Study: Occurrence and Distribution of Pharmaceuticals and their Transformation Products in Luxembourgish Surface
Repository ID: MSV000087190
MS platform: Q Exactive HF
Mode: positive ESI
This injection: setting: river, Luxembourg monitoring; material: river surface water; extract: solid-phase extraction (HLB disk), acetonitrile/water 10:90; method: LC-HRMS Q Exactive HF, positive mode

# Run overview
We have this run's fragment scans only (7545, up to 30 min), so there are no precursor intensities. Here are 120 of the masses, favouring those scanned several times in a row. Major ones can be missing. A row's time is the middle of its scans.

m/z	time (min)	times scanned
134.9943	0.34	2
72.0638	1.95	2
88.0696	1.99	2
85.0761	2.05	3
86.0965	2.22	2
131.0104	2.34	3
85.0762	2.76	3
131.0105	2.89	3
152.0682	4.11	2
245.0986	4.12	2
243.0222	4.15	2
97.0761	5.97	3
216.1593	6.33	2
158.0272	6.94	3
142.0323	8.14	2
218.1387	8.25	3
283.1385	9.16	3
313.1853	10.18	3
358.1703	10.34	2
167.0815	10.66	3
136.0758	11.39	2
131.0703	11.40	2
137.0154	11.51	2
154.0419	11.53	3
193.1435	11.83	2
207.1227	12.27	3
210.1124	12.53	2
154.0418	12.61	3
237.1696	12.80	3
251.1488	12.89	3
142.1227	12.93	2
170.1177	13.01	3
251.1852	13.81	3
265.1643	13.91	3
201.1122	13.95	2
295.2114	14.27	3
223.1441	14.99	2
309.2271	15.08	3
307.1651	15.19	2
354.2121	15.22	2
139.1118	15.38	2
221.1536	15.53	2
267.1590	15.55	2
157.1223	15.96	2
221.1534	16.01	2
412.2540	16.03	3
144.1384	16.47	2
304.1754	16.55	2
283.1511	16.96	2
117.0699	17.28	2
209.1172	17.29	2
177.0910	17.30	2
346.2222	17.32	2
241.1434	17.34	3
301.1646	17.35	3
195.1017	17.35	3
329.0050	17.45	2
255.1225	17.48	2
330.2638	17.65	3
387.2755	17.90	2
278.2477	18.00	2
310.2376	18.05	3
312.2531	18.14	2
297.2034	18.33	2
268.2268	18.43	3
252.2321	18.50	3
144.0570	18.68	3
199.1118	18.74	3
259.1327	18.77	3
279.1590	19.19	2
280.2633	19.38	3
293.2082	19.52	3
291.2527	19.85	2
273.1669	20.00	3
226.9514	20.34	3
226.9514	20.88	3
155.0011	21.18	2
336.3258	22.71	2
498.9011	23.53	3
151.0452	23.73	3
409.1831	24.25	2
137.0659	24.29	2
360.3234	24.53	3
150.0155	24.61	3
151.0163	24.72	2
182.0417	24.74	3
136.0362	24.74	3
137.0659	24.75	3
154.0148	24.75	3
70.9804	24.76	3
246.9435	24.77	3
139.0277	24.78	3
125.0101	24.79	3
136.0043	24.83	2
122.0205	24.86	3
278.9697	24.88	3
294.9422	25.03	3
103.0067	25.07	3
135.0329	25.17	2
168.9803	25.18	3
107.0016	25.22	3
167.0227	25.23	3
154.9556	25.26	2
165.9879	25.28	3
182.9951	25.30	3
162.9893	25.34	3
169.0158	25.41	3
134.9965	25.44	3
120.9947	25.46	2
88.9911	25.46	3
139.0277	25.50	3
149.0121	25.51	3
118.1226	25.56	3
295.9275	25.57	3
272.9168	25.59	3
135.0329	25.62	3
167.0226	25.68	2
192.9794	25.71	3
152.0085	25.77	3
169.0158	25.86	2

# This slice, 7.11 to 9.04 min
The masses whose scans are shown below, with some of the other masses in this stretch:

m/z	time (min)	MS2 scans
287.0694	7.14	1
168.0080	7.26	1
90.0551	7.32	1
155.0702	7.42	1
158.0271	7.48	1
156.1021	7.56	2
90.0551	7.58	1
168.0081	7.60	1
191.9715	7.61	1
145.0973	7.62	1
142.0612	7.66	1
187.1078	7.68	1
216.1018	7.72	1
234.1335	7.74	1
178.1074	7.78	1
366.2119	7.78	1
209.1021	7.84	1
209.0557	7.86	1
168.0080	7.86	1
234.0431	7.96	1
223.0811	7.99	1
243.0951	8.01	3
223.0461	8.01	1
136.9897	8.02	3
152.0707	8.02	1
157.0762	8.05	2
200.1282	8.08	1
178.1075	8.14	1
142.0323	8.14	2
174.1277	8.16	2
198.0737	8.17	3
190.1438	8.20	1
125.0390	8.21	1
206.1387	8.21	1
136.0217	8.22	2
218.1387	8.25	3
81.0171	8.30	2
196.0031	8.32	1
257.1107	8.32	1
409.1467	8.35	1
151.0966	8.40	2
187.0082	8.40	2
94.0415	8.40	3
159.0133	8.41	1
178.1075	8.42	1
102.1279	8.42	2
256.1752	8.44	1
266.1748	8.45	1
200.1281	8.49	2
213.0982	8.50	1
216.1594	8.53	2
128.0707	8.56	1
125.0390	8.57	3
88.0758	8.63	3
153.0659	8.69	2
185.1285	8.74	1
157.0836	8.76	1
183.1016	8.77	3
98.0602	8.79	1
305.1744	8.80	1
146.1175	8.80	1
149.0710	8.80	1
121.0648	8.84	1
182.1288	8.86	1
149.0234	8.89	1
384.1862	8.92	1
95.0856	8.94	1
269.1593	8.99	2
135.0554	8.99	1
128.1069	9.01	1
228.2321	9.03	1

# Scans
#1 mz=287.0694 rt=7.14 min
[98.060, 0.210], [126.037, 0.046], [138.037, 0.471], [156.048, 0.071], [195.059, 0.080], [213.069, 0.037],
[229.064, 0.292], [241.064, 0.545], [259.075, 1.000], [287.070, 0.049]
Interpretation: Ion C11H15N2O5S+, likely [M+H]+ of C11H14N2O5S; structure open. Confidence 0.75.
Annotated peaks: 98.060: C5H8NO+; 126.037: C6H8NS+; 138.037: C7H8NS+; 156.048: C7H10NOS+; 195.059: C9H11N2OS+; 229.064: C9H13N2O3S+; 241.064: C10H13N2O3S+; 259.075: C10H15N2O4S+; 287.070: C11H15N2O5S+ precursor

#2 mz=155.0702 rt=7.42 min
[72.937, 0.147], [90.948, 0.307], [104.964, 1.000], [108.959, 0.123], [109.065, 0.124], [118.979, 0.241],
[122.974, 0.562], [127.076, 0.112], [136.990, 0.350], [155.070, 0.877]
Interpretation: Best ion formula, uncertain: C8H11O3+. A better scan would help confirm this. Much of the strong signal is not assigned to this ion.

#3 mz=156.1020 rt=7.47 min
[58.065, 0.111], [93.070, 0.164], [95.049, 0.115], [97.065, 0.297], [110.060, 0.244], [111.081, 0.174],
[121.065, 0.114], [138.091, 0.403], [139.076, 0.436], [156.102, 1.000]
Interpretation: The ion is C8H14NO2+. Confidence 0.95.
Annotated peaks: 58.065: C3H8N+; 93.070: C7H9+; 95.049: C6H7O+; 97.065: C6H9O+; 110.060: C6H8NO+; 111.081: C7H11O+; 121.065: C8H9O+; 138.091: C8H12NO+; 139.076: C8H11O2+; 156.102: C8H14NO2+ precursor

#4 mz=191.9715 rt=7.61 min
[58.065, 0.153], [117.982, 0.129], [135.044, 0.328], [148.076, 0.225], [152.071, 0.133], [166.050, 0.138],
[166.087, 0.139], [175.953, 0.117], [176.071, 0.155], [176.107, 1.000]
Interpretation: Formula: undetermined. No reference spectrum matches.

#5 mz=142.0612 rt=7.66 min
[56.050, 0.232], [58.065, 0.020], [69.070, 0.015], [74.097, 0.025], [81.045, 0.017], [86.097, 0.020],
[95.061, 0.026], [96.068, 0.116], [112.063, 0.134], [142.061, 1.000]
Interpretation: Level 2: dimetridazole | C5H7N3O2 | [M+H]+ | Cc1ncc([N+](=O)[O-])n1C. Class: Organoheterocyclic compounds / Azoles.
Annotated peaks: 56.050: C3H6N+; 81.045: C4H5N2+; 142.061: C5H8N3O2+ precursor

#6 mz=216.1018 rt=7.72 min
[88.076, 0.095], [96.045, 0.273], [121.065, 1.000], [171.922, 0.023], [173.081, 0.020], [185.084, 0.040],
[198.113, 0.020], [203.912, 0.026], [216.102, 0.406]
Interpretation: Ion C13H14NO2+, likely [M+H]+ of C13H13NO2; structure open. Confidence 0.84.
Annotated peaks: 96.045: C5H6NO+; 121.065: C8H9O+; 216.102: C13H14NO2+ precursor

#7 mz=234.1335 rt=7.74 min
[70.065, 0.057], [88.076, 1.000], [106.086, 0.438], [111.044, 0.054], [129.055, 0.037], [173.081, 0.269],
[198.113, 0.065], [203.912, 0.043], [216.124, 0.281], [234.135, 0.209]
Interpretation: Ion C10H20NO5+, likely [M+H]+ of C10H19NO5; structure open. Confidence 0.99.
Annotated peaks: 70.065: C4H8N+; 88.076: C4H10NO+; 106.086: C4H12NO2+; 111.044: C6H7O2+; 173.081: C8H13O4+; 198.113: C10H16NO3+; 216.124: C10H18NO4+; 234.135: C10H20NO5+ precursor
Chance of each structure for C10H19NO5 [M+H]+: O=C(O)CCCCC(=O)OCCNCCO (in silico), p=8%; 6-[bis(2-hydroxyethyl)amino]-6-oxohexanoic acid, O=C(O)CCCCC(=O)N(CCO)CCO (in silico), p=4%; something else, p=88%

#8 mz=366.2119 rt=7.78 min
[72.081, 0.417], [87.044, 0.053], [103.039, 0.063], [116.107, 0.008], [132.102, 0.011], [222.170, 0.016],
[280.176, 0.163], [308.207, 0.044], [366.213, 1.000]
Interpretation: Ranked ion formulas (unconfirmed): C16H32NO8+, score 0.73. Under C16H32NO8+: fragment formulas: 308.207 C14H30NO6+, 280.176 C12H26NO6+, 103.039 C4H7O3+, 87.044 C4H7O2+. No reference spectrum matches.

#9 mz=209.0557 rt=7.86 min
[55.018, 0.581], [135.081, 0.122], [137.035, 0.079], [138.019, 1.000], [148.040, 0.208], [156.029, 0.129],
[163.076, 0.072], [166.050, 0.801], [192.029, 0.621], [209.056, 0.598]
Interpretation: The ion is C9H9N2O4+. Confidence 0.97.
Annotated peaks: 55.018: C3H3O+; 137.035: C6H5N2O2+; 138.019: C6H4NO3+; 148.040: C8H6NO2+; 156.029: C6H6NO4+; 166.050: C8H8NO3+; 192.029: C9H6NO4+; 209.056: C9H9N2O4+ precursor

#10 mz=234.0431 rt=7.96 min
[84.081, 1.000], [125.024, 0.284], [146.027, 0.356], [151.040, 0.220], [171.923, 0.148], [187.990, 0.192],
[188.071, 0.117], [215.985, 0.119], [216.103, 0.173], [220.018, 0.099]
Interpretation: Best ion formula, uncertain: C8H12NO5S+. The call may need more than this one scan. Confidence 0.70.
Annotated peaks: 84.081: C5H10N+; 125.024: C6H5O3+; 146.027: C5H8NO2S+; 151.040: C8H7O3+
Chance of each structure for C8H11NO5S [M+H]+: 3-acetyl-2-methyl-1,3-thiazolidine-2,4-dicarboxylic acid, CC(=O)N1C(C(=O)O)CSC1(C)C(=O)O, p=31%; COC(=O)C1CSC(C(=O)O)N1C(C)=O, p=3%; something else, p=66%

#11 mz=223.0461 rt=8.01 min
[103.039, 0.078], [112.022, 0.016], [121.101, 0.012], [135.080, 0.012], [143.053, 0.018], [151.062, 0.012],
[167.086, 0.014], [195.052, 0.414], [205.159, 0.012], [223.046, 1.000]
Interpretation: Losses from the precursor: CO to 195.052. Ranked ion formulas (unconfirmed): C8H15O3S2+, score 0.82; C8H7N4O4+, score 0.12. Top candidate: [M+H]+ of C8H14O3S2. Under C8H15O3S2+: assigned ions: 195.052 C7H15O2S2+, 143.053 C7H11OS+, 103.039 C4H7O3+. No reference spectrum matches.

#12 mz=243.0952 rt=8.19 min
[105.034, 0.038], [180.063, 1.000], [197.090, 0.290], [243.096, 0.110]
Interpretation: Tentatively N(6)-trifluoroacetyl-lysine, NC(CCCCNC(=O)C(F)(F)F)C(=O)O (C8H13F3N2O3, [M+H]+). Confidence 0.64. Class: Carboxylic acids and derivatives.
Annotated peaks: 180.063: C7H9F3NO+; 197.090: C7H12F3N2O+; 243.096: C8H14F3N2O3+ precursor
Chance of each structure for C8H13F3N2O3 [M+H]+: N(6)-trifluoroacetyl-lysine, NC(CCCCNC(=O)C(F)(F)F)C(=O)O, p=64%; something else, p=36%

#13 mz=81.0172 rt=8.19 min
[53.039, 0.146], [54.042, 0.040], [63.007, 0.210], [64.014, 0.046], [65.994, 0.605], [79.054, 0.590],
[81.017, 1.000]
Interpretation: Losses from the precursor: H2O to 63.007. Formula: undetermined. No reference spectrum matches.

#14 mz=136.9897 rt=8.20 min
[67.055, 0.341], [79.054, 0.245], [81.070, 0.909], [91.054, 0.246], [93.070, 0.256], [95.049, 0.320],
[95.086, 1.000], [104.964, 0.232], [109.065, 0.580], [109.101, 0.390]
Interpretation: Losses from the precursor: CH4O to 104.964. Formula: undetermined. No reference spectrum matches.

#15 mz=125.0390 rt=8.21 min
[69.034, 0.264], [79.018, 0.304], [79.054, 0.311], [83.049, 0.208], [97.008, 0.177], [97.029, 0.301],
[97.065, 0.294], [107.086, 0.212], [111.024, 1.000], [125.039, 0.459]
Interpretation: Losses from the precursor: C2H4 to 97.008. Formula: undetermined. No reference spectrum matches.

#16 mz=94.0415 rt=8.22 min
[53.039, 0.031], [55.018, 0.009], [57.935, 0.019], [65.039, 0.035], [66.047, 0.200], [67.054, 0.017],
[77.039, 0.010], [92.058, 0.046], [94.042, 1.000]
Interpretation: Losses from the precursor: CO to 66.047. Low-mass fragments fit 65.039 C5H5+, 53.039 C4H5+. Formula: undetermined. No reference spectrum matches.

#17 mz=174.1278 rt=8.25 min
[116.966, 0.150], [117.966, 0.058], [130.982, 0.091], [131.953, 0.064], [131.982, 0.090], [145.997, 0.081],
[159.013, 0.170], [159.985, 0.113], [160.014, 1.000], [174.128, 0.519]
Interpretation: Best ion formula, uncertain: C12H16N+. The call may need more than this one scan. Much of the strong signal is not assigned to this ion.

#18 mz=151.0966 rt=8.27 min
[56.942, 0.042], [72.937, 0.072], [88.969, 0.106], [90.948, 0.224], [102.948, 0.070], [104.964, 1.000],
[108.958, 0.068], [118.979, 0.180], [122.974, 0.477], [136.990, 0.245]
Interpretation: Ion C6H15O4+, likely [M+H]+ of C6H14O4; structure open. Much of the strong signal is not assigned to this ion.

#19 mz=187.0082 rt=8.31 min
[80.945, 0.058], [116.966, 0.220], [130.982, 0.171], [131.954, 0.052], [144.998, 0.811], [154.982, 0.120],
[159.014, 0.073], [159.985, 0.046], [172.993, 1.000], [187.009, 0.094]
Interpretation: Losses from the precursor: CH4O to 154.982, C2H2O to 144.998. Formula: undetermined. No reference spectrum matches.

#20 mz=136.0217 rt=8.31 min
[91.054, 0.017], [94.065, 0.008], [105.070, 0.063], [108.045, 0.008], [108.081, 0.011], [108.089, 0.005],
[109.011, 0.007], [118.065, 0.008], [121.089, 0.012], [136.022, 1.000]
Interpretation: Best ion formula, uncertain: C7H6NS+.

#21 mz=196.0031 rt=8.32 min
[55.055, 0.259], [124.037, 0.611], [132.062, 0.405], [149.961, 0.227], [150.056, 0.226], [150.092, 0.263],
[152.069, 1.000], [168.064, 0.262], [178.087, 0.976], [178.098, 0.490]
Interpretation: Reads as iron adduct ion (FeC4H12O5+). A better scan would help confirm this. Confidence 0.95.

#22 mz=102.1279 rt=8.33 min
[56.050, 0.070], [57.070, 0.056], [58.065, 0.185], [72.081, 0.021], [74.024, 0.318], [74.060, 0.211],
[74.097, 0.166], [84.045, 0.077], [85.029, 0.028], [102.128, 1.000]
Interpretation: Ion C6H16N+, likely [M+H]+ of C6H15N; structure open.

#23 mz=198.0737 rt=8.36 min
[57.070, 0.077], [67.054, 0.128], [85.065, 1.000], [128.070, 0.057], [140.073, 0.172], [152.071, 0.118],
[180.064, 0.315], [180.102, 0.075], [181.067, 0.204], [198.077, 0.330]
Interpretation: Ion C9H12NO4+, likely [M+H]+ of C9H11NO4; structure open. Confidence 0.73.
Annotated peaks: 57.070: C4H9+; 67.054: C5H7+; 85.065: C5H9O+; 128.070: C6H10NO2+; 152.071: C8H10NO2+; 198.077: C9H12NO4+ precursor

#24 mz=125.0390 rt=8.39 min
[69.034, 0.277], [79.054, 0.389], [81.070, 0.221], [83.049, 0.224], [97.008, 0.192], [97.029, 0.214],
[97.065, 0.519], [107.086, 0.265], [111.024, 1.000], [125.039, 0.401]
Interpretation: Losses from the precursor: C2H4 to 97.008. Formula: undetermined. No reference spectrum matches.

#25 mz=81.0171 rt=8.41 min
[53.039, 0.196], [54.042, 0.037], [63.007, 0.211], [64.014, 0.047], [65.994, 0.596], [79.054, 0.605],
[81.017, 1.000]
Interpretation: Losses from the precursor: H2O to 63.007. Formula: undetermined. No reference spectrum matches.

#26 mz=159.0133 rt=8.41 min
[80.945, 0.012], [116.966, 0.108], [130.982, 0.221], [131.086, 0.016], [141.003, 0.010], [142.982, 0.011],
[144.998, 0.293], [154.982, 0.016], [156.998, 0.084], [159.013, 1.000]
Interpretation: Losses from the precursor: C2H4 to 130.982, C3H6 to 116.966. Formula: undetermined. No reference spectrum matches.

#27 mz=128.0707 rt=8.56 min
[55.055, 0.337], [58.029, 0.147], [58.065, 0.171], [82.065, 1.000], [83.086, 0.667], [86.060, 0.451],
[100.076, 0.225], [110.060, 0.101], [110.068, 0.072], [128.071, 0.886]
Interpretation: Losses from the precursor: H2O to 110.060, CO to 100.076, C2H2O to 86.060, CH2O2 to 82.065. Low-mass fragments fit 110.060 C6H8NO+, 86.060 C4H8NO+, 82.065 C5H8N+, 58.065 C3H8N+, 58.029 C2H4NO+, 55.055 C4H7+. Formula: undetermined. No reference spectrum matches.

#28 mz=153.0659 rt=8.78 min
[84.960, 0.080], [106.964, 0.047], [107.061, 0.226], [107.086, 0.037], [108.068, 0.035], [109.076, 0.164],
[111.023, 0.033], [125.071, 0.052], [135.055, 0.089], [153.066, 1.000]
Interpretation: Ion C7H9N2O2+, likely [M+H]+ of C7H8N2O2; structure open. Confidence 0.94.
Annotated peaks: 107.061: C6H7N2+; 108.068: C6H8N2+•; 109.076: C6H9N2+; 125.071: C6H9N2O+; 135.055: C7H7N2O+; 153.066: C7H9N2O2+ precursor

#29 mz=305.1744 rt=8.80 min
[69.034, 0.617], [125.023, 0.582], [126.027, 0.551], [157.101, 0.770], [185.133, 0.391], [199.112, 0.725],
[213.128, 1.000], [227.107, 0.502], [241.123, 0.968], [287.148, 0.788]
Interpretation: Best ion formula, uncertain: C18H25O4+. Confidence 0.84.
Annotated peaks: 69.034: C4H5O+; 125.023: C6H5O3+; 157.101: C12H13+; 185.133: C14H17+; 199.112: C14H15O+; 213.128: C15H17O+; 227.107: C15H15O2+; 241.123: C16H17O2+

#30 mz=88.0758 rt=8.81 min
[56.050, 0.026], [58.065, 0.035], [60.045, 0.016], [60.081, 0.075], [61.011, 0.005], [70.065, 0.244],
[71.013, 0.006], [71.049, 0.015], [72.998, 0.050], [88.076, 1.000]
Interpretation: Ion C4H10NO+, likely [M+H]+ of C4H9NO; structure open. Confidence 0.91.
Annotated peaks: 56.050: C3H6N+; 58.065: C3H8N+; 60.045: C2H6NO+; 60.081: C3H10N+; 70.065: C4H8N+; 71.049: C4H7O+; 88.076: C4H10NO+ precursor
Chance of each structure for C4H9NO [M+H]+: 3-iminobutan-2-ol, CC(=N)C(C)O, p=7%; 4-iminobutan-2-ol, CC(O)CC=N, p=7%; 4-iminobutan-1-ol, N=CCCCO, p=5%; something else, p=81%

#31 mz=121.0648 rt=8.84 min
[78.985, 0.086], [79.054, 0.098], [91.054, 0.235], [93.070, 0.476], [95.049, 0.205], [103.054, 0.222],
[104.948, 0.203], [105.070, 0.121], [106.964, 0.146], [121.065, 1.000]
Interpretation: The ion is C8H9O+. May be an in-source fragment. Confidence 1.00.
Annotated peaks: 79.054: C6H7+; 91.054: C7H7+; 93.070: C7H9+; 95.049: C6H7O+; 103.054: C8H7+; 121.065: C8H9O+ precursor

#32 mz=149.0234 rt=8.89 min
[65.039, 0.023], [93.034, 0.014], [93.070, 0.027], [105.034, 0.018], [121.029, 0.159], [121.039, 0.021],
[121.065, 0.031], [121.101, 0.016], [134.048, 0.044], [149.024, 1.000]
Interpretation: The ion is C8H5O3+. Confidence 1.00.
Annotated peaks: 65.039: C5H5+; 93.034: C6H5O+; 105.034: C7H5O+; 121.029: C7H5O2+; 149.024: C8H5O3+ precursor

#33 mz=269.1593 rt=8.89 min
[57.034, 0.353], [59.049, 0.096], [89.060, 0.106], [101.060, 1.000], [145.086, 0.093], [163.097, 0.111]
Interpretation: Ion C11H25O7+, likely [M+H]+ of C11H24O7; structure open. Confidence 1.00.
Annotated peaks: 57.034: C3H5O+; 59.049: C3H7O+; 89.060: C4H9O2+; 101.060: C5H9O2+; 145.086: C7H13O3+; 163.097: C7H15O4+
Chance of each structure for C11H24O7 [M+H]+: 1,3-bis[2-(2-hydroxyethoxy)ethoxy]propan-2-ol, OCCOCCOCC(O)COCCOCCO, p=21%; 2-[2-[2,3-bis(2-hydroxyethoxy)propoxy]ethoxy]ethanol, OCCOCCOCC(COCCO)OCCO, p=9%; 2-[2-[1,3-bis(2-hydroxyethoxy)propan-2-yloxy]ethoxy]ethanol, OCCOCCOC(COCCO)COCCO, p=7%; OCCOCCOCC(CO)OCCOCCO (in silico), p=3%; something else, p=60%

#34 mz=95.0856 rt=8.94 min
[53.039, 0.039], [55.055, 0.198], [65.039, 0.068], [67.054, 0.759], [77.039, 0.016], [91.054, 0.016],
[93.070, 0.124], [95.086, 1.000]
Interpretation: The ion is C7H11+. Confidence 1.00.
Annotated peaks: 53.039: C4H5+; 55.055: C4H7+; 65.039: C5H5+; 67.054: C5H7+; 95.086: C7H11+ precursor

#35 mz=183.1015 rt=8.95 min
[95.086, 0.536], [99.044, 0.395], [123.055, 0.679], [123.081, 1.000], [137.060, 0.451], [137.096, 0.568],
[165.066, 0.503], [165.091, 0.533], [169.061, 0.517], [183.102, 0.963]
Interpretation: The ion is C10H15O3+. Confidence 1.00.
Annotated peaks: 95.086: C7H11+; 99.044: C5H7O2+; 123.081: C8H11O+; 137.060: C8H9O2+; 137.096: C9H13O+; 165.091: C10H13O2+; 183.102: C10H15O3+ precursor
Chance of each structure for C10H14O3 [M+H]+: 7,7-dimethyl-2-oxobicyclo[2.2.1]heptane-1-carboxylic acid, CC1(C)C2CCC1(C(=O)O)C(=O)C2, p=21%; 5-oxo-1,2-campholide, CC12CC(=O)C(CC(=O)O1)C2(C)C, p=4%; something else, p=75%

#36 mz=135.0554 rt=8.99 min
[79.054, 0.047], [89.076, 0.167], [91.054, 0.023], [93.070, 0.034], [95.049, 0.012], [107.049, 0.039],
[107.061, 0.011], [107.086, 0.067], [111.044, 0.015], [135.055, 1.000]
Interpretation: Best ion formula, uncertain: C7H7N2O+. The call may need more than this one scan.

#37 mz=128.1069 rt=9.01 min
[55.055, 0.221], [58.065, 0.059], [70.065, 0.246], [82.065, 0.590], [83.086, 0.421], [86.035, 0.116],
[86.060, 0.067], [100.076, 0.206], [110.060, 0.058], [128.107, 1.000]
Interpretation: The ion is C7H14NO+. Confidence 1.00.
Annotated peaks: 55.055: C4H7+; 58.065: C3H8N+; 70.065: C4H8N+; 82.065: C5H8N+; 83.086: C6H11+; 86.060: C4H8NO+; 100.076: C5H10NO+; 128.107: C7H14NO+ precursor

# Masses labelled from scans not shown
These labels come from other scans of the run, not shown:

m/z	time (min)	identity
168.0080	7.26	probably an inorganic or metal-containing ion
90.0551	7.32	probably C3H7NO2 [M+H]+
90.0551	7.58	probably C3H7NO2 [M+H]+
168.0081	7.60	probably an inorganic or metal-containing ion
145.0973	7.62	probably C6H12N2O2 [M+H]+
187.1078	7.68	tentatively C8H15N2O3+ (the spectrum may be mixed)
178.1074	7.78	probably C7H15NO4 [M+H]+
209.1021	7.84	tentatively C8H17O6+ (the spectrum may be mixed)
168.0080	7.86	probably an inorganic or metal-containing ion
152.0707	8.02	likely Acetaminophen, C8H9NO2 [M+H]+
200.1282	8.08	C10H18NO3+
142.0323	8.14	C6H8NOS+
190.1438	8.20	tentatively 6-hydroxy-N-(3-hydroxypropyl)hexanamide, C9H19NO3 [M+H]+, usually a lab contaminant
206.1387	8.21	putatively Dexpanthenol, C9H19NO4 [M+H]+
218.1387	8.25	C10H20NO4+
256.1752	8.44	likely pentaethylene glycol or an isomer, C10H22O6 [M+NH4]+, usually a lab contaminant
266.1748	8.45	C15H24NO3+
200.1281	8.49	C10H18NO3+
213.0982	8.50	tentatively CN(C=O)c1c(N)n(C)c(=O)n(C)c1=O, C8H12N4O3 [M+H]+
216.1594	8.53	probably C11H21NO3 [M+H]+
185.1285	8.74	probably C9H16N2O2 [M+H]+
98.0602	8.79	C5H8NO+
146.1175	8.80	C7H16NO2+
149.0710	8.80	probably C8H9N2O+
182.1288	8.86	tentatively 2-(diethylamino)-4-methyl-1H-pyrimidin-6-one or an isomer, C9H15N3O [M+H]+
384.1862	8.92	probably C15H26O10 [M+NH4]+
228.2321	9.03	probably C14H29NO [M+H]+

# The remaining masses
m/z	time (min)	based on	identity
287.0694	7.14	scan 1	probably C11H14N2O5S [M+H]+
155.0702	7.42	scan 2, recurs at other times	tentatively C8H11O3+ (the spectrum may be mixed) (perhaps background, or a peak's tail)
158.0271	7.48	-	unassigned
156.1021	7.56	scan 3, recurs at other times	C8H14NO2+ (perhaps background, or a peak's tail)
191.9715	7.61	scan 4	unassigned
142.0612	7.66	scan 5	putatively dimetridazole, C5H7N3O2 [M+H]+
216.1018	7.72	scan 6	probably C13H13NO2 [M+H]+
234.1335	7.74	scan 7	probably C10H19NO5 [M+H]+
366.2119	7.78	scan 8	unassigned
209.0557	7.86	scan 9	C9H9N2O4+
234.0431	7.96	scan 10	tentatively C8H12NO5S+
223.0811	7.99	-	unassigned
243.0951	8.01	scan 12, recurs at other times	tentatively N(6)-trifluoroacetyl-lysine, C8H13F3N2O3 [M+H]+ (perhaps background, or a peak's tail)
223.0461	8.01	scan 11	unassigned
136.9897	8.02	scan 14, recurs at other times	unassigned (perhaps background, or a peak's tail)
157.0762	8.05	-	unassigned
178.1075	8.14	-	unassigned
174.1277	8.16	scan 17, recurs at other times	tentatively C12H16N+ (the spectrum may be mixed) (perhaps background, or a peak's tail)
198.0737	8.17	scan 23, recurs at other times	probably C9H11NO4 [M+H]+ (perhaps background, or a peak's tail)
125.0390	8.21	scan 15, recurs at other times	unassigned (perhaps background, or a peak's tail)
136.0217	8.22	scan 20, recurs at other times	tentatively C7H6NS+ (perhaps background, or a peak's tail)
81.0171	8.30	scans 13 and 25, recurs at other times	unassigned (perhaps background, or a peak's tail)
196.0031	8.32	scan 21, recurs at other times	probably an iron adduct ion (perhaps background, or a peak's tail)
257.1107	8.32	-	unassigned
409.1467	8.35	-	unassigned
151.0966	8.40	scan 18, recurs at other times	probably C6H14O4 [M+H]+ (the spectrum may be mixed) (perhaps background, or a peak's tail)
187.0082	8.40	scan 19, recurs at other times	unassigned (perhaps background, or a peak's tail)
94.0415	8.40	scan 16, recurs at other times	unassigned (perhaps background, or a peak's tail)
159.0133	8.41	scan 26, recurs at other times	unassigned (perhaps background, or a peak's tail)
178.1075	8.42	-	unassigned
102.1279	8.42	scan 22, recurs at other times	probably C6H15N [M+H]+ (perhaps background, or a peak's tail)
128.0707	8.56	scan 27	unassigned
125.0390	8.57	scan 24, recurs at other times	unassigned (perhaps background, or a peak's tail)
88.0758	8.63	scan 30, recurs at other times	probably C4H9NO [M+H]+ (perhaps background, or a peak's tail)
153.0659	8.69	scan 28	probably C7H8N2O2 [M+H]+
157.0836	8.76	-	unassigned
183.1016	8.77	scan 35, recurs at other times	C10H15O3+ (perhaps background, or a peak's tail)
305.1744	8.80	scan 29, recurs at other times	tentatively C18H25O4+ (perhaps background, or a peak's tail)
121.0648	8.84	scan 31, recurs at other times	C8H9O+ (perhaps background, or a peak's tail)
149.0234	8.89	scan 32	C8H5O3+
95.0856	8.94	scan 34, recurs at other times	C7H11+ (perhaps background, or a peak's tail)
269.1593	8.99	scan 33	probably C11H24O7 [M+H]+
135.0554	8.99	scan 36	tentatively C7H7N2O+
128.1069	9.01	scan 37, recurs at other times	C7H14NO+ (perhaps background, or a peak's tail)